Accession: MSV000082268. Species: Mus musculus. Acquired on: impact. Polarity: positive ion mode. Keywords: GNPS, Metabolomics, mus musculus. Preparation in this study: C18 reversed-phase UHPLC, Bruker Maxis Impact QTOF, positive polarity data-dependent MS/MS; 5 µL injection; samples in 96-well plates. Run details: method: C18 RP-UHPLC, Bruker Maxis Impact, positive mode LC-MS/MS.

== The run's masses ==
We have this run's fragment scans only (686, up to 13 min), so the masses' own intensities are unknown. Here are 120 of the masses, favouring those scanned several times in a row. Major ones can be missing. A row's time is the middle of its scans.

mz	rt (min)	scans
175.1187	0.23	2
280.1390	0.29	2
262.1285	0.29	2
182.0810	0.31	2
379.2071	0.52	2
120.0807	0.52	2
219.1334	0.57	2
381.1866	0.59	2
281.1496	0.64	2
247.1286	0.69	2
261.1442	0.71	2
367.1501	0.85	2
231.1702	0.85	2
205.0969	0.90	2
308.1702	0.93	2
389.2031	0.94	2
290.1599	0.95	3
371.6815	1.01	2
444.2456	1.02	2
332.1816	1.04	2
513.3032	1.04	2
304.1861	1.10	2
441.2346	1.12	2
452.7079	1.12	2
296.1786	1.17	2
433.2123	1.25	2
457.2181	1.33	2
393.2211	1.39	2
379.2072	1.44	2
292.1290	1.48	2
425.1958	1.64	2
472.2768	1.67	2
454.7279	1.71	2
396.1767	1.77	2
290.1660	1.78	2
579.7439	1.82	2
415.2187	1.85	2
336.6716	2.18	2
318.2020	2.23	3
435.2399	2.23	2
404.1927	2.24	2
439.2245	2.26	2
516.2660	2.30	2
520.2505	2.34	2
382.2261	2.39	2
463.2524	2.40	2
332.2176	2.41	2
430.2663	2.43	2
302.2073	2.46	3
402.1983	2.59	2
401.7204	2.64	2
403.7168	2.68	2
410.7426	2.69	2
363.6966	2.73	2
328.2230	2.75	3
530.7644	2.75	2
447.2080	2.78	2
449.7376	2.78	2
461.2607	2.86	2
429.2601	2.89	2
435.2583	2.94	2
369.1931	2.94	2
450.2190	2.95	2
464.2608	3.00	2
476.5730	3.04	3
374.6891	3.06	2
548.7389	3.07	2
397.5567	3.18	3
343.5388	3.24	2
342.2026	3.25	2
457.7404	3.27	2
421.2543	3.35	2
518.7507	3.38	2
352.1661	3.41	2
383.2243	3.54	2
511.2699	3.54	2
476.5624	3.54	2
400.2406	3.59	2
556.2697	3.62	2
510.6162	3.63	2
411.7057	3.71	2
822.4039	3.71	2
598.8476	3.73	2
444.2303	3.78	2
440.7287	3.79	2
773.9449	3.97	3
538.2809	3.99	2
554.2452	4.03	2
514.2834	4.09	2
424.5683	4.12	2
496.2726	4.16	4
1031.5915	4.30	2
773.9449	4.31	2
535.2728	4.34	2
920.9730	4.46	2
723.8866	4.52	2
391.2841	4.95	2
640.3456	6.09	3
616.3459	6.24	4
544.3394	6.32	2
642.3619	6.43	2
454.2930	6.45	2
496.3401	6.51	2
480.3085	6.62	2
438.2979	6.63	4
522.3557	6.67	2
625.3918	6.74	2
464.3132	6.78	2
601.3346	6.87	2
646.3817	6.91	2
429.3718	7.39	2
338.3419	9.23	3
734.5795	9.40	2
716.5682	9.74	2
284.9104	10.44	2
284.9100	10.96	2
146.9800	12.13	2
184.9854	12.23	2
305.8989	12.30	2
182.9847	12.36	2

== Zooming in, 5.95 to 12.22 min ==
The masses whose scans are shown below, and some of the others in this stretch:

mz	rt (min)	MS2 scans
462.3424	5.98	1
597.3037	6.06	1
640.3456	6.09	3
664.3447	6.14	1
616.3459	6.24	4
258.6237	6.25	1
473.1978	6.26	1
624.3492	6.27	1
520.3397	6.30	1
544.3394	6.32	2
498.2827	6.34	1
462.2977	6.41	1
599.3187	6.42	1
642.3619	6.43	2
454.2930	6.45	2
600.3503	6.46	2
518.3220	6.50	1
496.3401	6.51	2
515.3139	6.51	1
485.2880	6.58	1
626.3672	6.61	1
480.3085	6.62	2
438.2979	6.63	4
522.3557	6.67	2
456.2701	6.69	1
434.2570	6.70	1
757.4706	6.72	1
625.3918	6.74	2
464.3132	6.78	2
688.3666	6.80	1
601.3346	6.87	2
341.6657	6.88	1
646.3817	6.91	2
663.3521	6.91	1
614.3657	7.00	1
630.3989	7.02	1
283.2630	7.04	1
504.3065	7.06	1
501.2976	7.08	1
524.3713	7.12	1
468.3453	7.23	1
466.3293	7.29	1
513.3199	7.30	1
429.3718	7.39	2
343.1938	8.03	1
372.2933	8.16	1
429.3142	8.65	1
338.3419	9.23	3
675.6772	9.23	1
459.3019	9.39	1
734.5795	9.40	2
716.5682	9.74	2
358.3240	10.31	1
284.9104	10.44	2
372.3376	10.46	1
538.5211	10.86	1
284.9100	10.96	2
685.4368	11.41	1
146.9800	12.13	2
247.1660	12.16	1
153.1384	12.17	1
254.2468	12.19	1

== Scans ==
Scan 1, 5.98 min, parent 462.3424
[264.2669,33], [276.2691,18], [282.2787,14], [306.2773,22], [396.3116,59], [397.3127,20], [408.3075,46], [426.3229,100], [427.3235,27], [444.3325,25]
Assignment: Formula candidates: C24H48NO7+, score 0.87. If right, neutral C24H47NO7, [M+H]+. Under C24H48NO7+: assigned product ions: 444.3325 C24H46NO6+, 426.3229 C24H44NO5+, 396.3116 C23H42NO4+, 282.2787 C18H36NO+. Mass differences fit H2O to 444.3325, C6H12O6 to 282.2787.

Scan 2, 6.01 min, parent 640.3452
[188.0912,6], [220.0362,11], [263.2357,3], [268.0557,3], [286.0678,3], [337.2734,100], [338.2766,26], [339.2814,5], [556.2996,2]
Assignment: Peaks explained: 337.2734 C21H37O3+, 220.0362 C7H11NO5P+. The ion is C29H55NO12P+. Class: Glycerophospholipids.

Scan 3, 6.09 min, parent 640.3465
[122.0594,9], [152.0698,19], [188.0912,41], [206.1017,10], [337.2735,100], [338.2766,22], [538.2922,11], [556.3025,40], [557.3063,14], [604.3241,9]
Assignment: Ion C29H55NO12P+, likely [M+H]+ of C29H54NO12P; structure open.
Ranked candidates for C29H54NO12P [M+H]+: CCCCCC=CCC=CCCCCCCCC(=O)OCC(O)COP(=O)(O)OCCNCC1(O)OCC(O)C(O)C1O (44%); CCCCCC=CCC=CCCCCCCCC(=O)OC(CO)COP(=O)(O)OCCNCC1(O)OCC(O)C(O)C1O (27%); Hexosyl LPE 18:2, CCCCCC=CCC=CCCCCCCCC(=O)OC(CO)COP(=O)(O)OCCNC1OC(CO)C(O)C(O)C1O (6%); something else (23%)

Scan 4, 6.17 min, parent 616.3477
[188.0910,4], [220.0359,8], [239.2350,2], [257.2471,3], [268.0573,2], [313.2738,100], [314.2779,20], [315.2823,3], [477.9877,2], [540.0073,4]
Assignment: The ion is C27H55NO12P+. Class: Glycerophospholipids.

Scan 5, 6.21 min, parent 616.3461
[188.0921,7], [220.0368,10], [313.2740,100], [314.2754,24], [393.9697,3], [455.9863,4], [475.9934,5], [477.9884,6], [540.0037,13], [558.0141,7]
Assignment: Ion C27H55NO12P+, likely [M+H]+ of C27H54NO12P; structure open. Class: Glycerophospholipids.
Ranked candidates for C27H54NO12P [M+H]+: CCCCCCCCCCCCCCCC(=O)OCC(O)COP(=O)(O)OCCNCC1(O)OCC(O)C(O)C1O (21%); CCCCCCCCCCCCCCCC(=O)OC(CO)COP(=O)(O)OCCNCC1(O)OCC(O)C(O)C1O (13%); something else (66%)

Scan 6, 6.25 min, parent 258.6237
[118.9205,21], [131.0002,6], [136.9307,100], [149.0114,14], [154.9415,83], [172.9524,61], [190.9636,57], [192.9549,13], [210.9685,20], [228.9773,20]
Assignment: Likely inorganic or metal-containing ion.

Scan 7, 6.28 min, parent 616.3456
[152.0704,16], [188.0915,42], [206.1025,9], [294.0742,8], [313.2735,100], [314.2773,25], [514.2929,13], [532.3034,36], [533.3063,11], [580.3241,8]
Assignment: Ion C27H55NO12P+, likely [M+H]+ of C27H54NO12P; structure open. Class: Glycerophospholipids.
Ranked candidates for C27H54NO12P [M+H]+: CCCCCCCCCCCCCCCC(=O)OCC(O)COP(=O)(O)OCCNCC1(O)OCC(O)C(O)C1O (41%); CCCCCCCCCCCCCCCC(=O)OC(CO)COP(=O)(O)OCCNCC1(O)OCC(O)C(O)C1O (13%); something else (46%)

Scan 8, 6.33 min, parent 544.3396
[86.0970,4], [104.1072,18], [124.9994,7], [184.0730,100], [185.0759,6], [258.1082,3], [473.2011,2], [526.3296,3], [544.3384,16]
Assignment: [M+H]+ of LPC 20:4, C28H50NO7P (rule-based lipid annotation).

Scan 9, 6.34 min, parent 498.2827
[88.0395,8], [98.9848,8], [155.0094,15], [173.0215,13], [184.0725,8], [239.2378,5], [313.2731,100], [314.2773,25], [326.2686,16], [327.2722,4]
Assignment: Assigned product ions: 326.2686 C19H36NO3+, 313.2731 C19H37O3+, 173.0215 C3H10O6P+, 155.0094 C3H8O5P+. Likely the lipid LPS 16:0 (C22H44NO9P, [M+H]+).

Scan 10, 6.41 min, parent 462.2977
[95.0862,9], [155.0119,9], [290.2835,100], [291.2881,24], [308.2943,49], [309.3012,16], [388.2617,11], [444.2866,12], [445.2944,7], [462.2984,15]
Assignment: Likely the lipid LPE O-18:3 (C23H44NO6P, [M+H]+).

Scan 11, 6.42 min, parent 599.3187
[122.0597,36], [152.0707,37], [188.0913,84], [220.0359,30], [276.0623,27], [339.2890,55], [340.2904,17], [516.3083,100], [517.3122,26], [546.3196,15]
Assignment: The ion is C27H52O12P+. This scan alone may not settle the call.

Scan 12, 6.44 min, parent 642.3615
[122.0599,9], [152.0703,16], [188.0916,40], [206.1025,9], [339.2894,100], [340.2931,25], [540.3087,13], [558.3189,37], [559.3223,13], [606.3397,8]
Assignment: Low-mass fragments fit 152.0703 C8H10NO2+, 122.0599 C7H8NO+.

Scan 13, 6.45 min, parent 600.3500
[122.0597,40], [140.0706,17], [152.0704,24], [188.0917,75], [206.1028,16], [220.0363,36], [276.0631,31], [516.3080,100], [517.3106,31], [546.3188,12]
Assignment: Mass differences fit 3 H2O to 546.3188. Low-mass fragments fit 152.0704 C8H10NO2+, 140.0706 C7H10NO2+, 122.0597 C7H8NO+.

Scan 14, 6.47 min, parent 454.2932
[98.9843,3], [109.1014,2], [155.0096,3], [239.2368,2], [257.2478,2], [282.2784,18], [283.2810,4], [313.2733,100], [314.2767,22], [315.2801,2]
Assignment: Fragments: 313.2733 C19H37O3+, 282.2784 C18H36NO+. Lipid: LPE 16:0 (C21H44NO7P, [M+H]+). The spectrum gives chain length, not branching or attachment site.

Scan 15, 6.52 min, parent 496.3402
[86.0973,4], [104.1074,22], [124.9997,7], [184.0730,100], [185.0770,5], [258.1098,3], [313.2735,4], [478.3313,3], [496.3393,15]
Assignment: Assigned product ions: 184.0730 C5H15NO4P+, 124.9997 C2H6O4P+, 104.1074 C5H14NO+. [M+H]+ of LPC 16:0, C24H50NO7P (rule-based lipid annotation).

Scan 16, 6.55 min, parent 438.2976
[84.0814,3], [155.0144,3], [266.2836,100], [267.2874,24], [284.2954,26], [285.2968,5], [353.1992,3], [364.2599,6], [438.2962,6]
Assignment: C21H44NO6P, [M+H]+: LPE O-16:1 or an isomer (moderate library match). Double-bond position and branching are not determined. (ether lysophosphatidylethanolamine)

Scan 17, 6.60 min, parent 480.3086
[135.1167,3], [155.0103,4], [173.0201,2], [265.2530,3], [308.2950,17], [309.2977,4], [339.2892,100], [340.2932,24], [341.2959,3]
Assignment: Level 3: LPE 18:1 | C23H46NO7P | [M+H]+. The chain is known only by its carbons and double bonds.

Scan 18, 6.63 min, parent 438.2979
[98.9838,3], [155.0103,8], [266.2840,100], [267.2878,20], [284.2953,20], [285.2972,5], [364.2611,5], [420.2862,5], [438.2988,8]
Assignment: LPE O-16:1, C21H44NO6P, [M+H]+ (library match).

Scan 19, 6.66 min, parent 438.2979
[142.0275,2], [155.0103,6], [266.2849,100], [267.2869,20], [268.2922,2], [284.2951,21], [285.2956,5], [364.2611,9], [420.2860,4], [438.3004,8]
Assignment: Assigned product ions: 284.2951 C18H38NO+, 266.2849 C18H36N+. Lipid LPE O-16:1 (C21H44NO6P, [M+H]+), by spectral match. Belongs to ether lysophosphatidylethanolamine.

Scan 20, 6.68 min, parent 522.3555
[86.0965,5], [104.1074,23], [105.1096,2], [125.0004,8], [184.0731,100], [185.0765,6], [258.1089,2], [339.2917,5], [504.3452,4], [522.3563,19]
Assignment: [M+H]+ of LPC 18:1, C26H52NO7P (rule-based lipid annotation).

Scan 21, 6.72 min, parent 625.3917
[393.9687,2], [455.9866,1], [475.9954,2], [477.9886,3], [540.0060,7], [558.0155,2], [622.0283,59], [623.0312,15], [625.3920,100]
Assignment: Best ion formula, uncertain: C34H57O10+. This spectrum alone may not be enough to confirm it.

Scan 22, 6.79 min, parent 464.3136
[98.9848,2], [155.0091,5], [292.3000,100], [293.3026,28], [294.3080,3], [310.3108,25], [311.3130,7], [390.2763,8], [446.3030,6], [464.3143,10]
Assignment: Assigned product ions: 390.2763 C20H41NO4P+, 310.3108 C20H40NO+, 292.3000 C20H38N+. Ion C23H47NO6P+, likely [M+H]+ of C23H46NO6P; structure open. Class: Glycerophospholipids.
Ranked candidates for C23H46NO6P [M+H]+: CCCCCC=CCC=CCCCCCCCCNCCOP(=O)(O)OCC(O)CO (in silico) (14%); something else (86%)

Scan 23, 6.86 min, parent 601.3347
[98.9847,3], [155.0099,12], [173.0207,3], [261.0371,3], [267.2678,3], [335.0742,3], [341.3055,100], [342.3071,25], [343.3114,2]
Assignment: Assigned ions: 341.3055 C21H41O3+, 155.0099 C3H8O5P+. Likely the lipid LPI 18:0 (C27H53O12P, [M+H]+).

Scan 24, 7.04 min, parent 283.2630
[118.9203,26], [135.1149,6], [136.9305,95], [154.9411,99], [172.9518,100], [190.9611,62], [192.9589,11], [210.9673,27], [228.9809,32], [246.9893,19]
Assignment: The ion is C18H35O2+. This scan alone may not settle the call. Much of the strong signal is not assigned to this ion.

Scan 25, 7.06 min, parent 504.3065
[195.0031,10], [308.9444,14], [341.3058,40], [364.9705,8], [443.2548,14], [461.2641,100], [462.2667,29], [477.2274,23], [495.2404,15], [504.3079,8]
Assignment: Likely the lipid LPE 18:0 (C23H48NO7P, [M+Na]+). This scan alone may not settle the call.

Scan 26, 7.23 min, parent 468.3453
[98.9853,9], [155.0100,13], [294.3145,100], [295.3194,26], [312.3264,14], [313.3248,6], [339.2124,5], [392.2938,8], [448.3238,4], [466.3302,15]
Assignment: Likely the lipid LPE O-18:0 (C23H50NO6P, [M+H]+).

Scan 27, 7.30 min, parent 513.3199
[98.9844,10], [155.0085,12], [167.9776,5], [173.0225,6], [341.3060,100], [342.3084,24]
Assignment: Likely the lipid LPG 18:0 (C24H49O9P, [M+H]+).

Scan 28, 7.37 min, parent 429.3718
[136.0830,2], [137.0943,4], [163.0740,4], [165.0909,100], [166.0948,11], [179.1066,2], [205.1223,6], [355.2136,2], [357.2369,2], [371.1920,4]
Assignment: Formula candidates: C29H49O2+, score 0.41.

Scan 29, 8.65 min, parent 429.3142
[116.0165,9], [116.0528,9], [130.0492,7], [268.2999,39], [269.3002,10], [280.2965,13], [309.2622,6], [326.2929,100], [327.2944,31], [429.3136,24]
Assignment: Fragment formulas: 268.2999 C18H38N+, 116.0165 C4H6NOS+. Ion C23H45N2O3S+, likely [M+H]+ of C23H44N2O3S; structure open. Class: Carboxylic acids and derivatives.
Ranked candidates for C23H44N2O3S [M+H]+: CCCCCCCCCCCCCCCCCC1NC(C(=O)NCC(=O)O)CS1 (in silico) (10%); CCCCCCCCC=CCCCCCCCCNC(CS)C(=O)NCC(=O)O (in silico) (7%); something else (83%)

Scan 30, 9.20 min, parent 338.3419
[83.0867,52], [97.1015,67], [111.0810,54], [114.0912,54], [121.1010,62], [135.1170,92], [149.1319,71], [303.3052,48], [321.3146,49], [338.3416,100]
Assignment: Fragment formulas: 149.1319 C11H17+, 135.1170 C10H15+, 97.1015 C7H13+. C22H43NO, seen as [M+H]+: FA 22:1 amide.

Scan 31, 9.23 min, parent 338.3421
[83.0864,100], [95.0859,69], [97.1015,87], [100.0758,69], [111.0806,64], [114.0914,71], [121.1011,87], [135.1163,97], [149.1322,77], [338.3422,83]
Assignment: Fragments: 135.1163 C10H15+, 83.0864 C6H11+. The ion is C22H44NO+. Class: Fatty Acyls.

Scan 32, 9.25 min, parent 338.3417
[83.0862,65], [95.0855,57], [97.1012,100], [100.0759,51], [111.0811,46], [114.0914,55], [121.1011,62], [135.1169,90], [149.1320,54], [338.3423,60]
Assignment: Assigned ions: 135.1169 C10H15+, 121.1011 C9H13+, 97.1012 C7H13+, 83.0862 C6H11+. Ion C22H44NO+, likely [M+H]+ of C22H43NO; structure open. Class: Fatty Acyls.

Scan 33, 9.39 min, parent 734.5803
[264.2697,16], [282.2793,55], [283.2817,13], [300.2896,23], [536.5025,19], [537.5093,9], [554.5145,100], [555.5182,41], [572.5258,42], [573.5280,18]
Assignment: Ion C40H80NO10+, likely [M+H]+ of C40H79NO10; structure open. Class: Sphingolipids.

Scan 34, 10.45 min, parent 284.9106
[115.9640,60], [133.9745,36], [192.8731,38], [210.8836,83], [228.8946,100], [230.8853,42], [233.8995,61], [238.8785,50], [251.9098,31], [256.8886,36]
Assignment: Likely inorganic or metal-containing ion.

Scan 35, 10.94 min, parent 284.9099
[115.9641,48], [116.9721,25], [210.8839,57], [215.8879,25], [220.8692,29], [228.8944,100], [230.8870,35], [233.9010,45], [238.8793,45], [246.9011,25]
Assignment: Likely inorganic or metal-containing ion.

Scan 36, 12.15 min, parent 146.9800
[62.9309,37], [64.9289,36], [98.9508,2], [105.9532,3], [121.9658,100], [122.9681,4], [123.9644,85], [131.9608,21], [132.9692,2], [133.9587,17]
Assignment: Likely inorganic or metal-containing ion.

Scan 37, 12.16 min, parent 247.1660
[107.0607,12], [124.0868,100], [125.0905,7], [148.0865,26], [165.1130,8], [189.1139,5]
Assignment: Fragment formulas: 165.1130 C8H13N4+, 148.0865 C8H10N3+, 124.0868 C6H10N3+, 107.0607 C6H7N2+. Best ion formula, uncertain: C12H19N6+.

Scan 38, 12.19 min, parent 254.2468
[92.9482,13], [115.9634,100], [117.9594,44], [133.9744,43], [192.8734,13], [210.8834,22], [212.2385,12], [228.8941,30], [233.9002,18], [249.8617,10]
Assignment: Likely inorganic or metal-containing ion.

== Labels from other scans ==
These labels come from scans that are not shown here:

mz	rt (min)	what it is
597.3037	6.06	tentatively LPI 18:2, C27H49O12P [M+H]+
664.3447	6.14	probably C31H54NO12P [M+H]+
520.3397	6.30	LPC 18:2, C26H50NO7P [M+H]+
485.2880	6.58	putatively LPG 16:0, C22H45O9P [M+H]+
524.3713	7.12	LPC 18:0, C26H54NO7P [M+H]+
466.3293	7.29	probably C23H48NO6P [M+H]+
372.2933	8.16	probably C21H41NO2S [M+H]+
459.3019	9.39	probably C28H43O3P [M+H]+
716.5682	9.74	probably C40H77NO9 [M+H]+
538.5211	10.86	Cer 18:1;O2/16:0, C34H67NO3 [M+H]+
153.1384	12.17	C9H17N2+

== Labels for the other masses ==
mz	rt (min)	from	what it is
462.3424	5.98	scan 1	unknown
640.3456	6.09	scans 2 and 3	probably C29H54NO12P [M+H]+
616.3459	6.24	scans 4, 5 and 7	probably C27H54NO12P [M+H]+
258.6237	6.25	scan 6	probably an inorganic or metal-containing ion
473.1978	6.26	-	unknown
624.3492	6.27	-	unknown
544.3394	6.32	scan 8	LPC 20:4, C28H50NO7P [M+H]+
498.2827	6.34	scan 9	likely LPS 16:0, C22H44NO9P [M+H]+
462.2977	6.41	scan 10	likely LPE O-18:3, C23H44NO6P [M+H]+
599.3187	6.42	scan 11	probably C27H52O12P+
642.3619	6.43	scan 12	unknown
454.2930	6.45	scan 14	LPE 16:0, C21H44NO7P [M+H]+
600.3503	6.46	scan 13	unknown
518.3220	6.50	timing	probably [M+Na]+ of the molecule that gives 496.3401 (LPC 16:0)
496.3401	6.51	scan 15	LPC 16:0, C24H50NO7P [M+H]+
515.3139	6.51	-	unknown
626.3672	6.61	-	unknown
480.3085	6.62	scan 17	LPE 18:1, C23H46NO7P [M+H]+
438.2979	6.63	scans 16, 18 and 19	putatively LPE O-16:1, C21H44NO6P [M+H]+
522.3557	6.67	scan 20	LPC 18:1, C26H52NO7P [M+H]+
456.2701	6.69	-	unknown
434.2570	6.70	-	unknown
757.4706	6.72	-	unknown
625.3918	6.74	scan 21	tentatively C34H57O10+
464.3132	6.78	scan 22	probably C23H46NO6P [M+H]+
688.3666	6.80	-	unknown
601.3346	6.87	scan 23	likely LPI 18:0, C27H53O12P [M+H]+
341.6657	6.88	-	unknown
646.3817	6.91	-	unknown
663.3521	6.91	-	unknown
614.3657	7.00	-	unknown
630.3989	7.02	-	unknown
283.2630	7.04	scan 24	probably C18H35O2+ (the spectrum may be mixed)
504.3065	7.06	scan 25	likely LPE 18:0, C23H48NO7P [M+Na]+
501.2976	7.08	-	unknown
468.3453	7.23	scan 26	likely LPE O-18:0, C23H50NO6P [M+H]+
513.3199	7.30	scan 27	likely LPG 18:0, C24H49O9P [M+H]+
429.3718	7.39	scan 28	unknown
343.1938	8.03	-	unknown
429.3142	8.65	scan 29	probably C23H44N2O3S [M+H]+
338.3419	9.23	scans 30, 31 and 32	putatively FA 22:1 amide, C22H43NO [M+H]+, usually a lab contaminant
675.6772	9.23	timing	probably [2M+H]+ of the molecule that gives 338.3419 (putatively FA 22:1 amide), usually a lab contaminant
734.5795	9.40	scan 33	probably C40H79NO10 [M+H]+
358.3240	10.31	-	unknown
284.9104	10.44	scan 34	probably an inorganic or metal-containing ion
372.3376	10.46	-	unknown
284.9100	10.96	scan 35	probably an inorganic or metal-containing ion
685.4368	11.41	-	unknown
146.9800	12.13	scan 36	probably an inorganic or metal-containing ion
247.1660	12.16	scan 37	tentatively C12H19N6+
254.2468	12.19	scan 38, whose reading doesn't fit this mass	unknown

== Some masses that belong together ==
- At 6.51 min, 2 masses probably come from one molecule, LPC 16:0 (C24H50NO7P): 496.3401 [M+H]+ and 518.3220 [M+Na]+.
- At 9.23 min, 2 masses probably come from one molecule, putatively FA 22:1 amide (C22H43NO), usually a lab contaminant: 338.3419 [M+H]+ and 675.6772 [2M+H]+.